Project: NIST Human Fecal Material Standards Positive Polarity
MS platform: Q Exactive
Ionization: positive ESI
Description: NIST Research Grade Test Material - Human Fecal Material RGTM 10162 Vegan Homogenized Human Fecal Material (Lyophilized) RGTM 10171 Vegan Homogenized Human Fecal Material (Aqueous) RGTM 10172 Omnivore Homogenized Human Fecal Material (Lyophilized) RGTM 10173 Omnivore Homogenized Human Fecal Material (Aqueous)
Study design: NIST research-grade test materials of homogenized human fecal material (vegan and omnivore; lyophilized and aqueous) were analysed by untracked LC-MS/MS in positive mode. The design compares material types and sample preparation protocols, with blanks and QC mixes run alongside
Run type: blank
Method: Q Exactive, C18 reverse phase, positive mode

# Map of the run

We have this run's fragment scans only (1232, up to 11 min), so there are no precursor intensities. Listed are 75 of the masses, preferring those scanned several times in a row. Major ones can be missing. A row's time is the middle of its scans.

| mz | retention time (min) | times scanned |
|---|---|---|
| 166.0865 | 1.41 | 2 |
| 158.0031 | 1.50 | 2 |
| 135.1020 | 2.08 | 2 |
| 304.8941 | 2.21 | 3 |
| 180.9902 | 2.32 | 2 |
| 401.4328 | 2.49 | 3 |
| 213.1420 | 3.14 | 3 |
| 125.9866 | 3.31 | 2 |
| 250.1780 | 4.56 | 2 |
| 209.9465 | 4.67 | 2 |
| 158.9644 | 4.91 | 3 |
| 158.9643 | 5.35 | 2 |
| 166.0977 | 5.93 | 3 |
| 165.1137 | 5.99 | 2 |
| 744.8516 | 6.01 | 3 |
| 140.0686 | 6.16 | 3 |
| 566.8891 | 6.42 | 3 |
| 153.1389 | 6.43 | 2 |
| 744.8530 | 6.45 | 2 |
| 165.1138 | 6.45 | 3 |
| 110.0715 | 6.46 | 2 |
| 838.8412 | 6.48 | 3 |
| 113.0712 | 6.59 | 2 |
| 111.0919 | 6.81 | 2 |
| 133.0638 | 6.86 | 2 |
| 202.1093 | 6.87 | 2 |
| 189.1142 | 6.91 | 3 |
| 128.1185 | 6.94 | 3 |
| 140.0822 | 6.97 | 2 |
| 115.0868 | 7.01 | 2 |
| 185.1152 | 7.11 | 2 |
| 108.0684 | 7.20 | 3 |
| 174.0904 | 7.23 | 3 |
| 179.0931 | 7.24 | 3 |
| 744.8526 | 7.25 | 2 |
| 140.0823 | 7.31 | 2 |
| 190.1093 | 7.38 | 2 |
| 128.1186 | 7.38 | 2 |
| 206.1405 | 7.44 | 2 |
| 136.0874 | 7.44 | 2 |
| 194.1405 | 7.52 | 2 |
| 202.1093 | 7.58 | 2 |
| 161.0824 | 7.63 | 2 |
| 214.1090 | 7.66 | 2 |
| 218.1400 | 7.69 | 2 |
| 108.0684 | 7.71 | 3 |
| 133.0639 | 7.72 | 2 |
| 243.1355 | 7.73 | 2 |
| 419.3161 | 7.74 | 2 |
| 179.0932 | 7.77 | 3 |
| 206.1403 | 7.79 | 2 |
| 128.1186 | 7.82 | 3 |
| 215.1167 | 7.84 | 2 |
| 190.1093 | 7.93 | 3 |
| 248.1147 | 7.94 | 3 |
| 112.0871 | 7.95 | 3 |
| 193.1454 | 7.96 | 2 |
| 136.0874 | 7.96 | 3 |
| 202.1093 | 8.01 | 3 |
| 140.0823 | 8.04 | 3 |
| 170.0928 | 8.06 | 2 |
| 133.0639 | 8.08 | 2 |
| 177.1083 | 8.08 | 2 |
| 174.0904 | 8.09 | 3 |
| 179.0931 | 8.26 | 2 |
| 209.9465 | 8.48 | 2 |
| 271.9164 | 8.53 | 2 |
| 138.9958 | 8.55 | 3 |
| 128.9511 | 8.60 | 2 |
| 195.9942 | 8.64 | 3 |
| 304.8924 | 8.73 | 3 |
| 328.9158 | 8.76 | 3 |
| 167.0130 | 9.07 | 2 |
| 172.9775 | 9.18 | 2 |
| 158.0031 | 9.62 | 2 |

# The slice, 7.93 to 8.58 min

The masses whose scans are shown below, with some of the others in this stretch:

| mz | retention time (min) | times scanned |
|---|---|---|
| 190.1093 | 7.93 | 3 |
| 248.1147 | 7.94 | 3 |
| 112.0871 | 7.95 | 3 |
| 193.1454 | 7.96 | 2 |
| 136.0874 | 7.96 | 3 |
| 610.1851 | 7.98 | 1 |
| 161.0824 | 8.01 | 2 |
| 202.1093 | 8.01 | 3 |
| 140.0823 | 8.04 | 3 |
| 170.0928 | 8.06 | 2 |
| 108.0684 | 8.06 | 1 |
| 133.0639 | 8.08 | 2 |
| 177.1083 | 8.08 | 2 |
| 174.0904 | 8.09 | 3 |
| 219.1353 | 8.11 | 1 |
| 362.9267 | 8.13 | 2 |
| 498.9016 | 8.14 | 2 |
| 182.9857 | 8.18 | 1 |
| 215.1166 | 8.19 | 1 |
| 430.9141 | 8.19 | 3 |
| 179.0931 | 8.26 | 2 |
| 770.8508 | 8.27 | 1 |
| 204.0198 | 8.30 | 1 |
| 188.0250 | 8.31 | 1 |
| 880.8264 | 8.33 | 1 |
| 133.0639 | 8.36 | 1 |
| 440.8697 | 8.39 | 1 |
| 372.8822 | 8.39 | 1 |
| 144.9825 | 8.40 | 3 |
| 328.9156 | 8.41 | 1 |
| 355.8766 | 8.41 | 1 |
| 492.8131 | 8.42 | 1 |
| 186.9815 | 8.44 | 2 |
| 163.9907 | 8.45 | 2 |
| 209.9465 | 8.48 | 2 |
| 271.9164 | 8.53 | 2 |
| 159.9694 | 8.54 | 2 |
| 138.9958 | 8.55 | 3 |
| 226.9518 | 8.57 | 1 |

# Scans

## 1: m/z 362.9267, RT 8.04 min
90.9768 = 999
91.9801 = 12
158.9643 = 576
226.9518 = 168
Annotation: Likely salt cluster ion. (p = 0.94)

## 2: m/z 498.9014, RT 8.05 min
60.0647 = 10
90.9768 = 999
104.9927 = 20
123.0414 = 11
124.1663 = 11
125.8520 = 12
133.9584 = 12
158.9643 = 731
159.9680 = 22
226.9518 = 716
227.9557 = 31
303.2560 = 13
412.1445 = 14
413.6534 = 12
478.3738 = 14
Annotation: Likely salt cluster ion. (p = 0.96)

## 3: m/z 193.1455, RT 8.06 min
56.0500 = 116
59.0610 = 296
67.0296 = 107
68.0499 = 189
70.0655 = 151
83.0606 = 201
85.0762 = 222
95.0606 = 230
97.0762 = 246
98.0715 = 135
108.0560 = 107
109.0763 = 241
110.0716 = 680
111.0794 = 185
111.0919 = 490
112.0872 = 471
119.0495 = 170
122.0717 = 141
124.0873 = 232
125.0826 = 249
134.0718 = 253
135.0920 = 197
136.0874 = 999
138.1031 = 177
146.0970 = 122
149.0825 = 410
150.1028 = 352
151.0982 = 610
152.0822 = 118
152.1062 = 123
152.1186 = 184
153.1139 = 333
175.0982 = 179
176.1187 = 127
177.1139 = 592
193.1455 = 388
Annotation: Best ion formula, uncertain: C10H17N4+. A better scan would help confirm this. (p = 0.75).
Peak assignments: 56.0500: C3H6N+; 59.0610: C2H7N2+; 67.0296: C3H3N2+; 68.0499: C4H6N+; 70.0655: C4H8N+; 83.0606: C4H7N2+; 85.0762: C4H9N2+; 95.0606: C5H7N2+ (loss of C5H10N2); 97.0762: C5H9N2+ (loss of C5H8N2); 98.0715: C4H8N3+ (loss of C6H9N); 108.0560: C5H6N3+ (loss of C5H11N); 109.0763: C6H9N2+ (loss of C4H8N2); 110.0716: C5H8N3+ (loss of C5H9N); 111.0919: C6H11N2+ (loss of C4H6N2); 112.0872: C5H10N3+ (loss of C5H7N); 122.0717: C6H8N3+ (loss of C4H9N); 124.0873: C6H10N3+ (loss of C4H7N); 125.0826: C5H9N4+ (loss of C5H8); 134.0718: C7H8N3+ (loss of C3H9N); 135.0920: C8H11N2+ (loss of C2H6N2); 136.0874: C7H10N3+ (loss of C3H7N); 138.1031: C7H12N3+ (loss of C3H5N); 149.0825: C7H9N4+ (loss of C3H8); 150.1028: C8H12N3+ (loss of C2H5N); 151.0982: C7H11N4+ (loss of C3H6); 152.1062: C7H12N4+•; 152.1186: C8H14N3+ (loss of C2H3N); 153.1139: C7H13N4+ (loss of C3H4); 176.1187: C10H14N3+ (loss of NH3); 193.1455: C10H17N4+ precursor

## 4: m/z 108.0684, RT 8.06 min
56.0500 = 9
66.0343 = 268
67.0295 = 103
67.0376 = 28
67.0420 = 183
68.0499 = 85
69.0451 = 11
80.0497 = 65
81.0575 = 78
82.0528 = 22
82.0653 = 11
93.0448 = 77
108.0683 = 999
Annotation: Precursor loses HCN to 81.0575. Fragments with one fitting formula: 93.0448 C5H5N2+, 80.0497 C5H6N+, 68.0499 C4H6N+, 67.0295 C3H3N2+, 66.0343 C4H4N+.

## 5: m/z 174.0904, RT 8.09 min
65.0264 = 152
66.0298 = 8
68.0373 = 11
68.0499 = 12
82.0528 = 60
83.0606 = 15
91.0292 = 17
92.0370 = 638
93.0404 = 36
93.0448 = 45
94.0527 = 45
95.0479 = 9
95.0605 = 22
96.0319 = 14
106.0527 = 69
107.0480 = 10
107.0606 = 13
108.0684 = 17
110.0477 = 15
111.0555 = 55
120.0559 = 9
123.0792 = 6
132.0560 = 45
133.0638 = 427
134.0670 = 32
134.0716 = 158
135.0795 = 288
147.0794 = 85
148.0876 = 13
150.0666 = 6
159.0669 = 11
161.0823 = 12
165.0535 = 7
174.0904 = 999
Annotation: Precursor loses HCN to 147.0794. Fragments with one fitting formula: 134.0716 C7H8N3+.

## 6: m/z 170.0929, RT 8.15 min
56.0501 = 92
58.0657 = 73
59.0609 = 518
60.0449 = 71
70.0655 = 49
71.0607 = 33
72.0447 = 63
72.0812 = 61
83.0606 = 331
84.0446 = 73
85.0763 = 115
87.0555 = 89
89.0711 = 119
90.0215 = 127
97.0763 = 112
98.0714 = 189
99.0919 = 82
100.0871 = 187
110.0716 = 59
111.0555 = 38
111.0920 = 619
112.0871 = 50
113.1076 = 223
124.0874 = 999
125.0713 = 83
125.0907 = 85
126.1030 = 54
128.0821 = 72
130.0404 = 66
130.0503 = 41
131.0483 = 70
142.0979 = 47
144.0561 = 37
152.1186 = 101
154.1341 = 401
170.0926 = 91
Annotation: Likely formula C7H11N3O2 ([M+H]+, ion C7H12N3O2+). (p = 0.78).
Peak assignments: 56.0501: C3H6N+; 58.0657: C3H8N+; 59.0609: C2H7N2+; 60.0449: C2H6NO+; 70.0655: C4H8N+; 72.0447: C3H6NO+ (loss of C4H6N2O); 72.0812: C4H10N+ (loss of C3H2N2O2); 83.0606: C4H7N2+ (loss of C3H5NO2); 84.0446: C4H6NO+ (loss of C3H6N2O); 85.0763: C4H9N2+ (loss of C3H3NO2); 87.0555: C3H7N2O+ (loss of C4H5NO); 89.0711: C3H9N2O+ (loss of C4H3NO); 97.0763: C5H9N2+ (loss of C2H3NO2); 98.0714: C4H8N3+ (loss of C3H4O2); 99.0919: C5H11N2+ (loss of C2HNO2); 100.0871: C4H10N3+ (loss of C3H2O2); 110.0716: C5H8N3+ (loss of C2H4O2); 111.0920: C6H11N2+ (loss of CHNO2); 112.0871: C5H10N3+ (loss of C2H2O2); 124.0874: C6H10N3+ (loss of CH2O2); 125.0713: C6H9N2O+ (loss of CH3NO); 126.1030: C6H12N3+ (loss of CO2); 128.0821: C5H10N3O+ (loss of C2H2O); 142.0979: C6H12N3O+ (loss of CO); 170.0926: C7H12N3O2+ precursor
Structure candidates, most likely first: 1-Methyl-L-histidine, Cn1cnc(CC(N)C(=O)O)c1 as [M+H]+ (6%); 3-methylhistidine, C[n+]1c[nH]cc1CC(N)C(=O)O as [M+H]+ (6%); 2-(1H-imidazol-5-ylmethylamino)propanoic acid, CC(NCc1cnc[nH]1)C(=O)O as [M+H]+ (4%); something else (84%)

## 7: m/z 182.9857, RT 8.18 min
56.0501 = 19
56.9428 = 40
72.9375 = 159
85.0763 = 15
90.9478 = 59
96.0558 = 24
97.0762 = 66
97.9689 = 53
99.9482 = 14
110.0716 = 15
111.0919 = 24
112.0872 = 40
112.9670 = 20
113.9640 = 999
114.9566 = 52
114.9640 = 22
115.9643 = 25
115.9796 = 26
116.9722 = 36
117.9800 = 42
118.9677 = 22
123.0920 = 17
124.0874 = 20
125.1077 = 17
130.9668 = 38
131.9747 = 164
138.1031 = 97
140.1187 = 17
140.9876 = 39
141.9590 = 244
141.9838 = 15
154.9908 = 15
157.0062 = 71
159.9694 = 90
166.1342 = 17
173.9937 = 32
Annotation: Likely inorganic or metal-containing ion. (p = 0.80)

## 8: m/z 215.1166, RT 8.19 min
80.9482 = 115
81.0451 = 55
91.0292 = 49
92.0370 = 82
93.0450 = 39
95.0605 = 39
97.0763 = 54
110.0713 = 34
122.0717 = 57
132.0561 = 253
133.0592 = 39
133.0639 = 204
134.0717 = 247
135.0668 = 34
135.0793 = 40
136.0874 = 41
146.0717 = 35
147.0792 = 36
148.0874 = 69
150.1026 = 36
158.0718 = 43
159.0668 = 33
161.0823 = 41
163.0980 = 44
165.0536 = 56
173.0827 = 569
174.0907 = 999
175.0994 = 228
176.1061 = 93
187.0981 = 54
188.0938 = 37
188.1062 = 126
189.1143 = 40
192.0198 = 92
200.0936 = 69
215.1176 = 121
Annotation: Precursor loses HCN to 188.1062. Fragments with one fitting formula: 97.0763 C5H9N2+, 81.0451 C4H5N2+.

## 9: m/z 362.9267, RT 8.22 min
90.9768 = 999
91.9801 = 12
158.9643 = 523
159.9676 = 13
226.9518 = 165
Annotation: Likely salt cluster ion. (p = 0.94)

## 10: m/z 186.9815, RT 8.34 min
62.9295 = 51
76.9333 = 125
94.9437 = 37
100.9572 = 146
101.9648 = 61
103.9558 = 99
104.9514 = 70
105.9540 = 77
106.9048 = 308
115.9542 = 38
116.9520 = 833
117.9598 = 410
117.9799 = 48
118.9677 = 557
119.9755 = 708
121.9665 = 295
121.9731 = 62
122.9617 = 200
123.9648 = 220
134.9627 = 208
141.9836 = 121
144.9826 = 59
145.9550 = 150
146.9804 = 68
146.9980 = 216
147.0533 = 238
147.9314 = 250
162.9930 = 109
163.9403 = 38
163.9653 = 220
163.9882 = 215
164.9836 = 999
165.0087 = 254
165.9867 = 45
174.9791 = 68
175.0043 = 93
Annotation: Likely inorganic or metal-containing ion. (p = 0.80)

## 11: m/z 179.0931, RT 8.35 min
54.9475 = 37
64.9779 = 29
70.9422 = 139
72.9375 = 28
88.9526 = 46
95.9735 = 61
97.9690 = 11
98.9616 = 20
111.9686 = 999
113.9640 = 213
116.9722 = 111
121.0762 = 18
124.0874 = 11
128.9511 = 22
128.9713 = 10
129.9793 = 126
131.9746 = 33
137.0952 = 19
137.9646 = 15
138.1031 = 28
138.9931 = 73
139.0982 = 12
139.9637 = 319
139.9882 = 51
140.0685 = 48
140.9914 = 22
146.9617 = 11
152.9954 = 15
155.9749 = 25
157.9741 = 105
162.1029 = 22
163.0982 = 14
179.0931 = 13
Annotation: Best ion formula, uncertain: C8H11N4O+. A better scan would help confirm this. Much of the strong signal is not assigned to this ion.

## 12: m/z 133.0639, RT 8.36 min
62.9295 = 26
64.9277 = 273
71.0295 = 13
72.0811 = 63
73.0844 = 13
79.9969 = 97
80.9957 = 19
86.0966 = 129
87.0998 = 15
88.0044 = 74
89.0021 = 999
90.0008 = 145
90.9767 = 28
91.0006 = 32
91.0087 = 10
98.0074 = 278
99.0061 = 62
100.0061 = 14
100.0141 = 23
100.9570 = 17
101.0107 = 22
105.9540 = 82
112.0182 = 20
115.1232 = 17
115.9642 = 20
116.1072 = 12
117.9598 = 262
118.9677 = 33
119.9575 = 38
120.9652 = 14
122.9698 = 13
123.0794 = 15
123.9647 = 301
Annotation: Fragments with one fitting formula: 86.0966 C5H12N+, 72.0811 C4H10N+.

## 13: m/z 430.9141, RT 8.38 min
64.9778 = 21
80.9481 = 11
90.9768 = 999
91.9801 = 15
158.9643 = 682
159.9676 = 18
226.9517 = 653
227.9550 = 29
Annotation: Likely salt cluster ion. (p = 0.84)

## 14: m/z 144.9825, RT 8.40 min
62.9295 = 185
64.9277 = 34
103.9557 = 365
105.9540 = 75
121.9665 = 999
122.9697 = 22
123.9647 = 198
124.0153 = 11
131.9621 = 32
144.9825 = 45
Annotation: Likely inorganic or metal-containing ion. (p = 0.80)

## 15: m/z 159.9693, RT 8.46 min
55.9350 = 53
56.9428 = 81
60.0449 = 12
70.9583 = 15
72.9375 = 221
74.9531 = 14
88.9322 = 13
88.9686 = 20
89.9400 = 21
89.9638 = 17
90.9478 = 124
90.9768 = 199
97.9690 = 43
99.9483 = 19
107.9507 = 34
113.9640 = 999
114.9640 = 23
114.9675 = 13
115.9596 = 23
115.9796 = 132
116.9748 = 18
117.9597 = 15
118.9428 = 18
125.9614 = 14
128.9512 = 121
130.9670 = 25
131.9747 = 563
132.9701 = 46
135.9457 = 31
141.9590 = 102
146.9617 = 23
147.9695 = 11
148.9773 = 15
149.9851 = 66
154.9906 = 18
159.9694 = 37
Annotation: Likely inorganic or metal-containing ion. (p = 0.80)

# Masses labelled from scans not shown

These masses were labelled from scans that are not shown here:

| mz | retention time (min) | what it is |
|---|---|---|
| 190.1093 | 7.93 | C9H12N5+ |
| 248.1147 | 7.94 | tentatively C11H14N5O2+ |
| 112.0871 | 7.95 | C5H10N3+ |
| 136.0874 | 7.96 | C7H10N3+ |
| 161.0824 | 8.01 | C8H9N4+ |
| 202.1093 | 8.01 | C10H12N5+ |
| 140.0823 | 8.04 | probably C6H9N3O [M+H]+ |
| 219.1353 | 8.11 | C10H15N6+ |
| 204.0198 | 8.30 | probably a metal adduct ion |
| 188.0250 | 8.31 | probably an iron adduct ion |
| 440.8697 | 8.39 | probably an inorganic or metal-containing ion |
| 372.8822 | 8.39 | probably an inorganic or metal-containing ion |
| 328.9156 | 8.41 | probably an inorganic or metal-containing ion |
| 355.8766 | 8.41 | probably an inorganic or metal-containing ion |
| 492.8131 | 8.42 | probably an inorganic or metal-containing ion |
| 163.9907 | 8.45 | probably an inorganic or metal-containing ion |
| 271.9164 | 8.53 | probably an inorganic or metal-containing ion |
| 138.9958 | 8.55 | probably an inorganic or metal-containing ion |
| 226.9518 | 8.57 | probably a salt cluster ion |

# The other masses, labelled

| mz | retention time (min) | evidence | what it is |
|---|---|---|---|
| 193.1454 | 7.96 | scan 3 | tentatively C10H17N4+ |
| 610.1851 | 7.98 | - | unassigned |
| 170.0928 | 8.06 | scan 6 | probably C7H11N3O2 [M+H]+ |
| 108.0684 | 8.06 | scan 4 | unassigned |
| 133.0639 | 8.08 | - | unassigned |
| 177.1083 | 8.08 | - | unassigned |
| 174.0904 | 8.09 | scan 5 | unassigned |
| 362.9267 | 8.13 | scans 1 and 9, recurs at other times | probably a salt cluster ion (perhaps background, or a peak's tail) |
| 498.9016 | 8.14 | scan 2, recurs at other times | probably a salt cluster ion (perhaps background, or a peak's tail) |
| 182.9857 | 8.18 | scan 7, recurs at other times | probably an inorganic or metal-containing ion (perhaps background, or a peak's tail) |
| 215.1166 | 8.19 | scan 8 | unassigned |
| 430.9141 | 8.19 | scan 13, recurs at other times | probably a salt cluster ion (perhaps background, or a peak's tail) |
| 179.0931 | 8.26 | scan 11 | tentatively C8H11N4O+ (the spectrum may be mixed) |
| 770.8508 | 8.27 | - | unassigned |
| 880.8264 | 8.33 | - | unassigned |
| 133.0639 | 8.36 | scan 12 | unassigned |
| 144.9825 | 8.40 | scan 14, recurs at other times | probably an inorganic or metal-containing ion (perhaps background, or a peak's tail) |
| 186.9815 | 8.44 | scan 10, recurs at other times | probably an inorganic or metal-containing ion (perhaps background, or a peak's tail) |
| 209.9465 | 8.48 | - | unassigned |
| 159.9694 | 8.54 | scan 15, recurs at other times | probably an inorganic or metal-containing ion (perhaps background, or a peak's tail) |